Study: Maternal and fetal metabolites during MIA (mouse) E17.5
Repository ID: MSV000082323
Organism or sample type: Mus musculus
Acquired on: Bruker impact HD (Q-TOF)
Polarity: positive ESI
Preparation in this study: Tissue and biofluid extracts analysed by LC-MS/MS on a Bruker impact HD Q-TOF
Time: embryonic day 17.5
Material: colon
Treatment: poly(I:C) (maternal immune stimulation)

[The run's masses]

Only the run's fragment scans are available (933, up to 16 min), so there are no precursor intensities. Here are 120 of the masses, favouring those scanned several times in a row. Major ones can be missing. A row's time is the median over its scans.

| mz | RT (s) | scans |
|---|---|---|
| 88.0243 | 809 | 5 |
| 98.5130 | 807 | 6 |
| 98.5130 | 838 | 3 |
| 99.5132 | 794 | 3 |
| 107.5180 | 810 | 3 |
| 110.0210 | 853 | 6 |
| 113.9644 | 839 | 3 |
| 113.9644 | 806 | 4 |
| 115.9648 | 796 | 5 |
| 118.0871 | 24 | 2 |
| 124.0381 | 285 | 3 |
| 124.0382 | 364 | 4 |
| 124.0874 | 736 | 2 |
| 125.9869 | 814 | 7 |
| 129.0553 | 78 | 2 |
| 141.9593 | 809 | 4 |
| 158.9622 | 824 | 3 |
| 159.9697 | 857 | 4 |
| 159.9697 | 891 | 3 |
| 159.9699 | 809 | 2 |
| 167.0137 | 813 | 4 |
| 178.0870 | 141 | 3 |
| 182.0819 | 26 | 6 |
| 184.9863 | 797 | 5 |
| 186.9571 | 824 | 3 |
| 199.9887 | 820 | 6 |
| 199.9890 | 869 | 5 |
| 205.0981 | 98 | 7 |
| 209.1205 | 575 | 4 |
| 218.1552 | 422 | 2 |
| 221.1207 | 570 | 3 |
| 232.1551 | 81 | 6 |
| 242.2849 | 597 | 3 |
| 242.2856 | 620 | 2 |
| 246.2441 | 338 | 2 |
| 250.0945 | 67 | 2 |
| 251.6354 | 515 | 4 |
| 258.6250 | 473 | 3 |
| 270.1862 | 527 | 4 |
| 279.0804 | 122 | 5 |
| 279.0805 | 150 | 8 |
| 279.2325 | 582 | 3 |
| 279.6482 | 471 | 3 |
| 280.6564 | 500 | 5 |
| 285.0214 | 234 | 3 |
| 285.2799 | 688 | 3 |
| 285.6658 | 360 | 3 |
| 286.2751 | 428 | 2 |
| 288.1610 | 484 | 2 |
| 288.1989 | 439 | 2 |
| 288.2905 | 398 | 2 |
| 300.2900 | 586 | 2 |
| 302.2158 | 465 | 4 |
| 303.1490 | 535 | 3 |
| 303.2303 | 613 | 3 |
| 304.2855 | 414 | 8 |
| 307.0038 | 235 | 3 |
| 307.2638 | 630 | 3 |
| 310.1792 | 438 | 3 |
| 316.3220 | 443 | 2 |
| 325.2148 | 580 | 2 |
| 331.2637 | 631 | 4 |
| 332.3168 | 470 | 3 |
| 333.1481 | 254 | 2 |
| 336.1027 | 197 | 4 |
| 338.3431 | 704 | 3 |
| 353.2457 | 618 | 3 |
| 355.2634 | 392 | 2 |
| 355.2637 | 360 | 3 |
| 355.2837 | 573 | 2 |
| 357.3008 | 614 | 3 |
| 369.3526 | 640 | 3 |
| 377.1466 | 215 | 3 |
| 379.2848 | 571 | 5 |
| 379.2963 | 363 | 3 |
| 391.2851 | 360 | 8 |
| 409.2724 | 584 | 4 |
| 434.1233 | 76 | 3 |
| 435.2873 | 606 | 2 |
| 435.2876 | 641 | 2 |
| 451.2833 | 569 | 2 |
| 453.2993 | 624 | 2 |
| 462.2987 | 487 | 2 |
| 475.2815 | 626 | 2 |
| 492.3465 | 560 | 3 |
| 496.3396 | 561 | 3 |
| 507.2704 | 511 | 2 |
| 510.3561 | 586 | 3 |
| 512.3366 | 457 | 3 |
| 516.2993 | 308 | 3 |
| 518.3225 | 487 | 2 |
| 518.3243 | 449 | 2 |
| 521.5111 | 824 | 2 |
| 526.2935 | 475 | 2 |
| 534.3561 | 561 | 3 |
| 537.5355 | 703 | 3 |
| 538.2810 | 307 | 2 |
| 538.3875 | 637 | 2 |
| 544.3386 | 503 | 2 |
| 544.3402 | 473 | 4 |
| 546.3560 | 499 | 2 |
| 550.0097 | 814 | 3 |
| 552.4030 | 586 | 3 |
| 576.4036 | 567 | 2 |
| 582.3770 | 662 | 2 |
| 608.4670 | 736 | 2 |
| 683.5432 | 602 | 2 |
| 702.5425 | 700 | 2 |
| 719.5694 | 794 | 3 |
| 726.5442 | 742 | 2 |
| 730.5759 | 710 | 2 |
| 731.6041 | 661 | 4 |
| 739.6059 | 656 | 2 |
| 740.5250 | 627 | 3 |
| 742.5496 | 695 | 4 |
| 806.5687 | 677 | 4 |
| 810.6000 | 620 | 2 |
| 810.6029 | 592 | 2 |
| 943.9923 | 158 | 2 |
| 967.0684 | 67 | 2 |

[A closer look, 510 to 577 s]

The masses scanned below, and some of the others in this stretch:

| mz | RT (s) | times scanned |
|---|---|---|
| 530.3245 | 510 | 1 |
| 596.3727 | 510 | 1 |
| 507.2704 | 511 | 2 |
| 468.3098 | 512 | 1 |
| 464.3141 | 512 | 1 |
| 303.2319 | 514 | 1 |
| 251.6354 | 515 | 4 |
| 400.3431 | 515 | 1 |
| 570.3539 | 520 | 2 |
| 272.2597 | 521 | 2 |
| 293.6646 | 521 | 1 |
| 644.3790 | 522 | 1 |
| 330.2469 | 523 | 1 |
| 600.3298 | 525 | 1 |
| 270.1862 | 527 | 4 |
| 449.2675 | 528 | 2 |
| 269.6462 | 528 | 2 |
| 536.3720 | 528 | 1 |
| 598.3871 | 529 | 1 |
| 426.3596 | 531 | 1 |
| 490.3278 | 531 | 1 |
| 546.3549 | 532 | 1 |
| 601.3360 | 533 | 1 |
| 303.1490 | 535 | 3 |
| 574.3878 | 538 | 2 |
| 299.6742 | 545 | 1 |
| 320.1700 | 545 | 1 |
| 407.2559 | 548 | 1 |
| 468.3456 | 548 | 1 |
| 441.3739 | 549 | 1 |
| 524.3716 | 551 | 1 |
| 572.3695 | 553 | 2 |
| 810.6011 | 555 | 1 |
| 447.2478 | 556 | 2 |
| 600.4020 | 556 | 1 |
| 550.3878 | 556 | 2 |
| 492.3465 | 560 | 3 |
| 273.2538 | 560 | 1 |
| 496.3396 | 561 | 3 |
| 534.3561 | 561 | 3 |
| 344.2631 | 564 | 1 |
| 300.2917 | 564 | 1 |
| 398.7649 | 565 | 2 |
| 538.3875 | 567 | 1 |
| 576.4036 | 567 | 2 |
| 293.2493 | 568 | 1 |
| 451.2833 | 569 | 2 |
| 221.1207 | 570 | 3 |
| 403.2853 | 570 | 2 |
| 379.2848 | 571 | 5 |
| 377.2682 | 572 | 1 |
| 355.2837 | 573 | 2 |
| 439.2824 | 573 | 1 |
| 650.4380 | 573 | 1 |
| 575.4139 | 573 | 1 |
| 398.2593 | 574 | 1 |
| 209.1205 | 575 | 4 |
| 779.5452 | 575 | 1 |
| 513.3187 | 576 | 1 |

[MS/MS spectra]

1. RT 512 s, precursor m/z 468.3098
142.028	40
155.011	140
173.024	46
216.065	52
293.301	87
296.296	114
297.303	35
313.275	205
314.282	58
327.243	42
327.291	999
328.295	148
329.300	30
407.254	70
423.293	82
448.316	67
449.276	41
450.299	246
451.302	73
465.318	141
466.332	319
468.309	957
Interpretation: Fragments are those of a lysophosphatidylethanolamine. Mass fits LPE 17:0, C22H46NO7P, as [M+H]+.
Peak formulas, by exact mass:
- 142.028: C2H9NO4P+
- 155.011: C3H8O5P+
- 216.065: C5H15NO6P+
- 296.296: C19H38NO+ (C3H9O6P lost)
- 313.275: C19H37O3+ (C3H10NO4P lost)
- 327.291: C20H39O3+ (C2H8NO4P lost)
- 450.299: C22H45NO6P+ (H2O lost)
- 468.309: C22H47NO7P+ (precursor)

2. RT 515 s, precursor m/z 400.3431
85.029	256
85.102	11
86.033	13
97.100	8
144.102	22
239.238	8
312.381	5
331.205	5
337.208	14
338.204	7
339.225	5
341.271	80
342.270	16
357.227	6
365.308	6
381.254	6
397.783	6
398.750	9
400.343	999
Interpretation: Lipid: CAR 16:0 (C23H45NO4, [M+H]+).
Peak formulas, by exact mass:
- 85.029: C4H5O2+
- 85.102: C6H13+
- 144.102: C7H14NO2+
- 341.271: C20H37O4+ (C3H9N lost)
- 400.343: C23H46NO4+ (precursor)

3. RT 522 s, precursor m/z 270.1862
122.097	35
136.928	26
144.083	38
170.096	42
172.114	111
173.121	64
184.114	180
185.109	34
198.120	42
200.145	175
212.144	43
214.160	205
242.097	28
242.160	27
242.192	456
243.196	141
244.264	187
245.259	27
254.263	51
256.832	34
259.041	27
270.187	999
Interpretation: Likely formula C18H23NO ([M+H]+, ion C18H24NO+). A better scan would help confirm this. Estimated probability 0.85.
Peak formulas, by exact mass:
- 122.097: C8H12N+ (C10H12O lost)
- 173.121: C12H15N+•
- 200.145: C14H18N+ (C4H6O lost)
- 212.144: C15H18N+ (C3H6O lost)
- 214.160: C15H20N+ (C3H4O lost)
- 242.192: C17H24N+ (CO lost)
- 270.187: C18H24NO+ (precursor)

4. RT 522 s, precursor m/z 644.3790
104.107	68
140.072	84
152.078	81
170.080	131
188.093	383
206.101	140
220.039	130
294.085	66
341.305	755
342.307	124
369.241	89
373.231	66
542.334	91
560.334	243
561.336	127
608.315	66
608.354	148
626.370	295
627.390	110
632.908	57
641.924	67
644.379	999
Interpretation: Best ion formula, uncertain: C29H59NO12P+.

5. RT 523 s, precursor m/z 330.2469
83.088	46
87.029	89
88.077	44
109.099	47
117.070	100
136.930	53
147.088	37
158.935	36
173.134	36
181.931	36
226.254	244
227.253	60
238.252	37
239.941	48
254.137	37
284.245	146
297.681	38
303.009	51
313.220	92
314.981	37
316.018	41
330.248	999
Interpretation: Best ion formula, uncertain: C18H36NO2S+.

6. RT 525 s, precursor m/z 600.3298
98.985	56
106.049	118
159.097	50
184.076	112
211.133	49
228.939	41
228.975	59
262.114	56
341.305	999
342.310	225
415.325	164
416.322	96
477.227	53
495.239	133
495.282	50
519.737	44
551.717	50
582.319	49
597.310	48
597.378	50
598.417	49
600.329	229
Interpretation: Best ion formula, uncertain: C30H51NO9P+. Estimated probability 0.54. Class: Glycerophospholipids.
Peak formulas, by exact mass:
- 98.985: H4O4P+
- 184.076: C12H10NO+
- 228.975: C4H6O9P+
- 341.305: C21H41O3+
- 415.325: C27H43O3+ (C3H8NO6P lost)
- 477.227: C22H38O9P+ (C8H13N lost)
- 495.239: C25H38NO7P+•
- 600.329: C30H51NO9P+ (precursor)

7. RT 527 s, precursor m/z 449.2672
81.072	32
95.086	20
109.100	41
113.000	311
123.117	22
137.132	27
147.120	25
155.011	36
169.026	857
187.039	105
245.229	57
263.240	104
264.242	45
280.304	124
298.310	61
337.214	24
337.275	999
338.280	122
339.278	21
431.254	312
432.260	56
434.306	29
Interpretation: Composition C22H42O7P+; not identified further. A better scan would help confirm this.

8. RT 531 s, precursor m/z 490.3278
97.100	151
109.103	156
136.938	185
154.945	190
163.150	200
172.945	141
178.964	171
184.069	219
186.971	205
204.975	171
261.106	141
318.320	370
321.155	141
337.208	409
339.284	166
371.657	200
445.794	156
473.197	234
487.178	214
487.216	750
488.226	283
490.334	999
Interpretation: Best ion formula, uncertain: C25H49NO6P+. A better scan would help confirm this. Much of the strong signal is not assigned to this ion.

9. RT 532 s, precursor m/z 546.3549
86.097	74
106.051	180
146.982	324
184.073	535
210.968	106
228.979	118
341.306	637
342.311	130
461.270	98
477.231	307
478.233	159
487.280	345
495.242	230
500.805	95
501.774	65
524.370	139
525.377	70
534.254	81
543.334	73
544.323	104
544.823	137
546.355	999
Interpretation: A weak lead: LPC 18:0, C26H54NO7P, [M+Na]+. Estimated probability 0.62.
Peak formulas, by exact mass:
- 86.097: C5H12N+
- 106.051: C3H8NO3+
- 146.982: C2H5NaO4P+
- 341.306: C21H41O3+
- 487.280: C23H45NaO7P+ (C3H9N lost)
- 546.355: C26H54NNaO7P+ (precursor)

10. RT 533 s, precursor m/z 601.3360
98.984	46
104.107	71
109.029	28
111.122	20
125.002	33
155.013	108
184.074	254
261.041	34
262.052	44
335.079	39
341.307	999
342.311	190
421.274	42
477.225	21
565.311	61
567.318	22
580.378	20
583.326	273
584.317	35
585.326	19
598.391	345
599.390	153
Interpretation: Lipid LPI 18:0 (C27H53O12P, [M+H]+); chains and positions are not fixed. Estimated probability 0.94.
Peak formulas, by exact mass:
- 98.984: H4O4P+
- 341.307: C21H41O3+
- 421.274: C21H42O6P+ (C6H12O6 lost)
- 583.326: C27H52O11P+ (H2O lost)

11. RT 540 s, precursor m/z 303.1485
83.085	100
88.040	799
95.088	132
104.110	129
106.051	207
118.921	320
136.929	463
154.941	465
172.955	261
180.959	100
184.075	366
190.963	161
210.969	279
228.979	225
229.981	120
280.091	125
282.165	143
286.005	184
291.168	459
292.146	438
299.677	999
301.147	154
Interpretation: Small ions: 106.051 C3H8NO3+, 88.040 C3H6NO2+.

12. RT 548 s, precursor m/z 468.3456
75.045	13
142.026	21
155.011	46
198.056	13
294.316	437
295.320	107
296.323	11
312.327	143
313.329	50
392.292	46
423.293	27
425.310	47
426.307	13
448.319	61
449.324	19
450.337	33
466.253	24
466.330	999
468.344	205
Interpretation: Composition C23H51NO6P+; not identified further.

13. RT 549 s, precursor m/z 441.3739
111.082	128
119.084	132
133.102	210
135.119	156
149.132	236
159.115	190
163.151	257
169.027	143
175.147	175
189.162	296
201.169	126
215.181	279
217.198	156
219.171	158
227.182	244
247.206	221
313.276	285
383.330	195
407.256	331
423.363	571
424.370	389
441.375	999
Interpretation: Composition C30H49O2+; not identified further.

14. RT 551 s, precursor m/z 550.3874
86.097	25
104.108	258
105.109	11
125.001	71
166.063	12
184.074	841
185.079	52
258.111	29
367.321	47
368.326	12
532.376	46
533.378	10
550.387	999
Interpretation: Fragments are those of a lysophosphatidylcholine. Mass fits LPC 20:1, C28H56NO7P, as [M+H]+.
Peak formulas, by exact mass:
- 104.108: C5H14NO+
- 125.001: C2H6O4P+
- 184.074: C5H15NO4P+
- 367.321: C23H43O3+ (C5H14NO4P lost)
- 532.376: C28H55NO6P+ (H2O lost)
- 550.387: C28H57NO7P+ (precursor)

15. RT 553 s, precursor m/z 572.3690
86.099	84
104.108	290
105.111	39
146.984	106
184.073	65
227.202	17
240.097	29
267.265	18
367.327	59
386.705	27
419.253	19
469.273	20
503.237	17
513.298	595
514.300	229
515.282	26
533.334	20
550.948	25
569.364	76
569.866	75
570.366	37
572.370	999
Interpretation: Appears at about the same time as scan 14, and together they fit one molecule, C28H56NO7P, as [M+H]+ there and [M+Na]+ here. A weak lead: LPC 20:1, C28H56NO7P, [M+Na]+. A better scan would help confirm this. Estimated probability 0.56.
Peak formulas, by exact mass:
- 104.108: C5H14NO+
- 513.298: C25H47NaO7P+ (C3H9N lost)
- 572.370: C28H56NNaO7P+ (precursor)

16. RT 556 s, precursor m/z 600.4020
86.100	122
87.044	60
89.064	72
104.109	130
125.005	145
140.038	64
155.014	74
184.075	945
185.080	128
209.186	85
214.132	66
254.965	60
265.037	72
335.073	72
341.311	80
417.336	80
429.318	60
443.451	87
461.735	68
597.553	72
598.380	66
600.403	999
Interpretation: Probably LPC 24:4 or its isomer PC O-24:4, C32H58NO7P, as [M+H]+. Estimated probability 0.76.
Peak formulas, by exact mass:
- 87.044: C4H7O2+
- 184.075: C5H15NO4P+
- 600.403: C32H59NO7P+ (precursor)

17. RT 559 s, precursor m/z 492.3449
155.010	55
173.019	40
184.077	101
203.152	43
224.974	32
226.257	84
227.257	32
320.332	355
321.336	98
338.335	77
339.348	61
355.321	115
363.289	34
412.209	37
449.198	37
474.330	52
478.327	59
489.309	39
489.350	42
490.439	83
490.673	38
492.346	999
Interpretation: Best ion formula, uncertain: C25H51NO6P+. A better scan would help confirm this.

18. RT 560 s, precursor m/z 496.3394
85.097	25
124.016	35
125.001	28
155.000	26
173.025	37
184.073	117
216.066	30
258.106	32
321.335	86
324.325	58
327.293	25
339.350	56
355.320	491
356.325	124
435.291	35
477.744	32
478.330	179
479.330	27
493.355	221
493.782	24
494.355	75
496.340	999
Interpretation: Composition C24H51NO7P+; not identified further.

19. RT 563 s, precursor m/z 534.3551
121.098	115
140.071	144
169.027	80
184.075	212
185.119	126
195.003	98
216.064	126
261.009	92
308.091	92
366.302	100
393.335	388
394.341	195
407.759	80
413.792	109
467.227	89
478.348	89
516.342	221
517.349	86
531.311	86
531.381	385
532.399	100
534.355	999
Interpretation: Best ion formula, uncertain: C27H53NO7P+. A better scan would help confirm this.

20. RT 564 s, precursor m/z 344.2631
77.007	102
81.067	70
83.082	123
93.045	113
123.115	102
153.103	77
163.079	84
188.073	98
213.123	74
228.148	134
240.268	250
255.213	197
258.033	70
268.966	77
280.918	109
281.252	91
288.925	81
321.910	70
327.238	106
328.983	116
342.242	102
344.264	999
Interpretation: Neutral losses: NH3 to 327.238. Small ions: 93.045 C5H5N2+.

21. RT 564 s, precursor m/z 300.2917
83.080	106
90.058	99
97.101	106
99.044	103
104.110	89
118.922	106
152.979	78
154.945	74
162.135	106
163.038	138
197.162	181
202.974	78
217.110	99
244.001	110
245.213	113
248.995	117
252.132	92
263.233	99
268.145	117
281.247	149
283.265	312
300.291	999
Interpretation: Best ion formula, uncertain: C18H38NO2+.

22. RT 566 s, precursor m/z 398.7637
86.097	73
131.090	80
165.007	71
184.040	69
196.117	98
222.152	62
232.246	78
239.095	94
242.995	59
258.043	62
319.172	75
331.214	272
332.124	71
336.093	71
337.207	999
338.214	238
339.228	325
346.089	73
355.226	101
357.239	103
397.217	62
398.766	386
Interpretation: Small ions: 86.097 C5H12N+.

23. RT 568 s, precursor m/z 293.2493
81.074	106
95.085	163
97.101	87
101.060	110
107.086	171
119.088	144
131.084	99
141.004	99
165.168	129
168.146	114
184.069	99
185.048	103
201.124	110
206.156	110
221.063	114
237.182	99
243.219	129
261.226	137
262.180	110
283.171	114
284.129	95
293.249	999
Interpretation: Composition C19H33O2+; not identified further. A better scan would help confirm this.

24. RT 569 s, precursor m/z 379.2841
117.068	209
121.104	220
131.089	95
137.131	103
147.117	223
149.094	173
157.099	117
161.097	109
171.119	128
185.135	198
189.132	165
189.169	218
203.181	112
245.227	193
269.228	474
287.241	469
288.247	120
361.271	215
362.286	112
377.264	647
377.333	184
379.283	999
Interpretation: Small ions: 147.117 C11H15+.

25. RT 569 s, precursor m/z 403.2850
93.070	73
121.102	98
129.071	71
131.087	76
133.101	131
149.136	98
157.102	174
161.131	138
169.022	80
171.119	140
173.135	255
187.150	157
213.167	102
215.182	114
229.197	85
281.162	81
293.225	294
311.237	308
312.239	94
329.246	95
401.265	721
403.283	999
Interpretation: Small ions: 157.102 C12H13+, 133.101 C10H13+, 131.087 C10H11+, 129.071 C10H9+, 121.102 C9H13+, 93.070 C7H9+.

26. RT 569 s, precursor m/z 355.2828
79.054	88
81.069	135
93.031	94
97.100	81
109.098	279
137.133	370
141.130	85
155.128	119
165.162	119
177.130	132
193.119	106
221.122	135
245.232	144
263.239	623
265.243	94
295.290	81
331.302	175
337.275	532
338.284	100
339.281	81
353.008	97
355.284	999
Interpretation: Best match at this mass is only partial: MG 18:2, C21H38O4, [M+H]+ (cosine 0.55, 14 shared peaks). Small ions: 137.133 C10H17+, 79.054 C6H7+.

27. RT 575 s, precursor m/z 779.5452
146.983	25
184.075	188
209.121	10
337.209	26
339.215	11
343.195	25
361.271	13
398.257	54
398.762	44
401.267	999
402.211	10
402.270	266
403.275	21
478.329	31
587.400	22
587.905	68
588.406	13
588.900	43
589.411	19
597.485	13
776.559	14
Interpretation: A weak lead: MG 20:4, C23H38O4, [2M+Na]+. This ion alone may not settle the call. Estimated probability 0.62.
Peak formulas, by exact mass:
- 401.267: C23H38NaO4+

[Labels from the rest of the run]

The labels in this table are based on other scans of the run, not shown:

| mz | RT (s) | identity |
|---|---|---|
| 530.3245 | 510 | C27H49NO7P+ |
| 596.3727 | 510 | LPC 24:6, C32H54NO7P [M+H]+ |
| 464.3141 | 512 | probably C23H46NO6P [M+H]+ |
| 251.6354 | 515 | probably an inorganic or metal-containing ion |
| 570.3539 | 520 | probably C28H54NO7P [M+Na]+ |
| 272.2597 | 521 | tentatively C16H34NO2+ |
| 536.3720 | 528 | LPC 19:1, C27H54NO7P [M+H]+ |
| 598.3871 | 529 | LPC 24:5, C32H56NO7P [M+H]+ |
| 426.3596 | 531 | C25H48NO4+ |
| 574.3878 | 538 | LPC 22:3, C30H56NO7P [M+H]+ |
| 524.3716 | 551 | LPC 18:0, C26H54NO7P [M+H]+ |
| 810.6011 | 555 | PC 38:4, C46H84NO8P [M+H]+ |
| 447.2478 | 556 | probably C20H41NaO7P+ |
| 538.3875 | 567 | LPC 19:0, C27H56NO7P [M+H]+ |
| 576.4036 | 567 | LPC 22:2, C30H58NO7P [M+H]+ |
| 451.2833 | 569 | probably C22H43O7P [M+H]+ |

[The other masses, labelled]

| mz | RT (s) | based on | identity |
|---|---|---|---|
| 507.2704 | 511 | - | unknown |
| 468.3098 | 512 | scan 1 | LPE 17:0, C22H46NO7P [M+H]+ |
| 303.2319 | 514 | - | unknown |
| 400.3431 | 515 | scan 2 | CAR 16:0, C23H45NO4 [M+H]+ |
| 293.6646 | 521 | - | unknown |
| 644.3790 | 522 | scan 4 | tentatively C29H59NO12P+ |
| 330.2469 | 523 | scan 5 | tentatively C18H36NO2S+ |
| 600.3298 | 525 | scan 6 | tentatively C30H51NO9P+ |
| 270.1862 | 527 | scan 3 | probably C18H23NO [M+H]+ |
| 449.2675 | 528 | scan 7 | probably C22H42O7P+ |
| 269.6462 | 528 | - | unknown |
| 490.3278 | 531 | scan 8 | tentatively C25H49NO6P+ (the spectrum may be mixed) |
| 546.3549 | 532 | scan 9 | tentatively LPC 18:0, C26H54NO7P [M+Na]+ |
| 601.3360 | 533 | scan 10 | LPI 18:0, C27H53O12P [M+H]+ |
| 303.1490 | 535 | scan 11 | unknown |
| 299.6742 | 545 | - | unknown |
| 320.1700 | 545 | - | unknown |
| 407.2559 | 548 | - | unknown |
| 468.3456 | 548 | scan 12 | probably C23H51NO6P+ |
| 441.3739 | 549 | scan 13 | probably C30H49O2+ |
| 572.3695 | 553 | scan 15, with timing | probably [M+Na]+ of the molecule that gives 550.3878 (LPC 20:1) |
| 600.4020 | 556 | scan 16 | likely LPC 24:4 or its isomer PC O-24:4, C32H58NO7P [M+H]+ |
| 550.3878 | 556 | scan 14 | LPC 20:1, C28H56NO7P [M+H]+ |
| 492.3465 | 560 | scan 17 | tentatively C25H51NO6P+ |
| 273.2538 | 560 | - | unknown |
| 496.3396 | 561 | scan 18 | probably C24H51NO7P+ |
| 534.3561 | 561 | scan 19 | tentatively C27H53NO7P+ |
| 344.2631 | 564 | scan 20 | unknown |
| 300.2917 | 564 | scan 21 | tentatively C18H38NO2+ |
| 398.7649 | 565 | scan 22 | unknown |
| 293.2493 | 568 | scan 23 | probably C19H33O2+ |
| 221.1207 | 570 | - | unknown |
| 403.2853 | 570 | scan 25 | unknown |
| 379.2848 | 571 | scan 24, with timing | probably [M+H]+ of the molecule that gives 779.5452 (tentatively MG 20:4) |
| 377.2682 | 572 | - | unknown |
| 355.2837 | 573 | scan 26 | unknown |
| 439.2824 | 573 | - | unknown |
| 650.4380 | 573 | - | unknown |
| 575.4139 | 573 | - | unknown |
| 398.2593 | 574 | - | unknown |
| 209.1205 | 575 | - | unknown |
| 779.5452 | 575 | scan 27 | tentatively MG 20:4, C23H38O4 [2M+Na]+ |
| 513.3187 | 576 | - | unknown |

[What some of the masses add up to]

- At 556 s, 2 masses probably come from one molecule, LPC 20:1 (C28H56NO7P): 550.3878 [M+H]+ and 572.3695 [M+Na]+.
- At 575 s, 2 masses probably come from one molecule, tentatively MG 20:4 (C23H38O4): 779.5452 [2M+Na]+ and 379.2848 [M+H]+.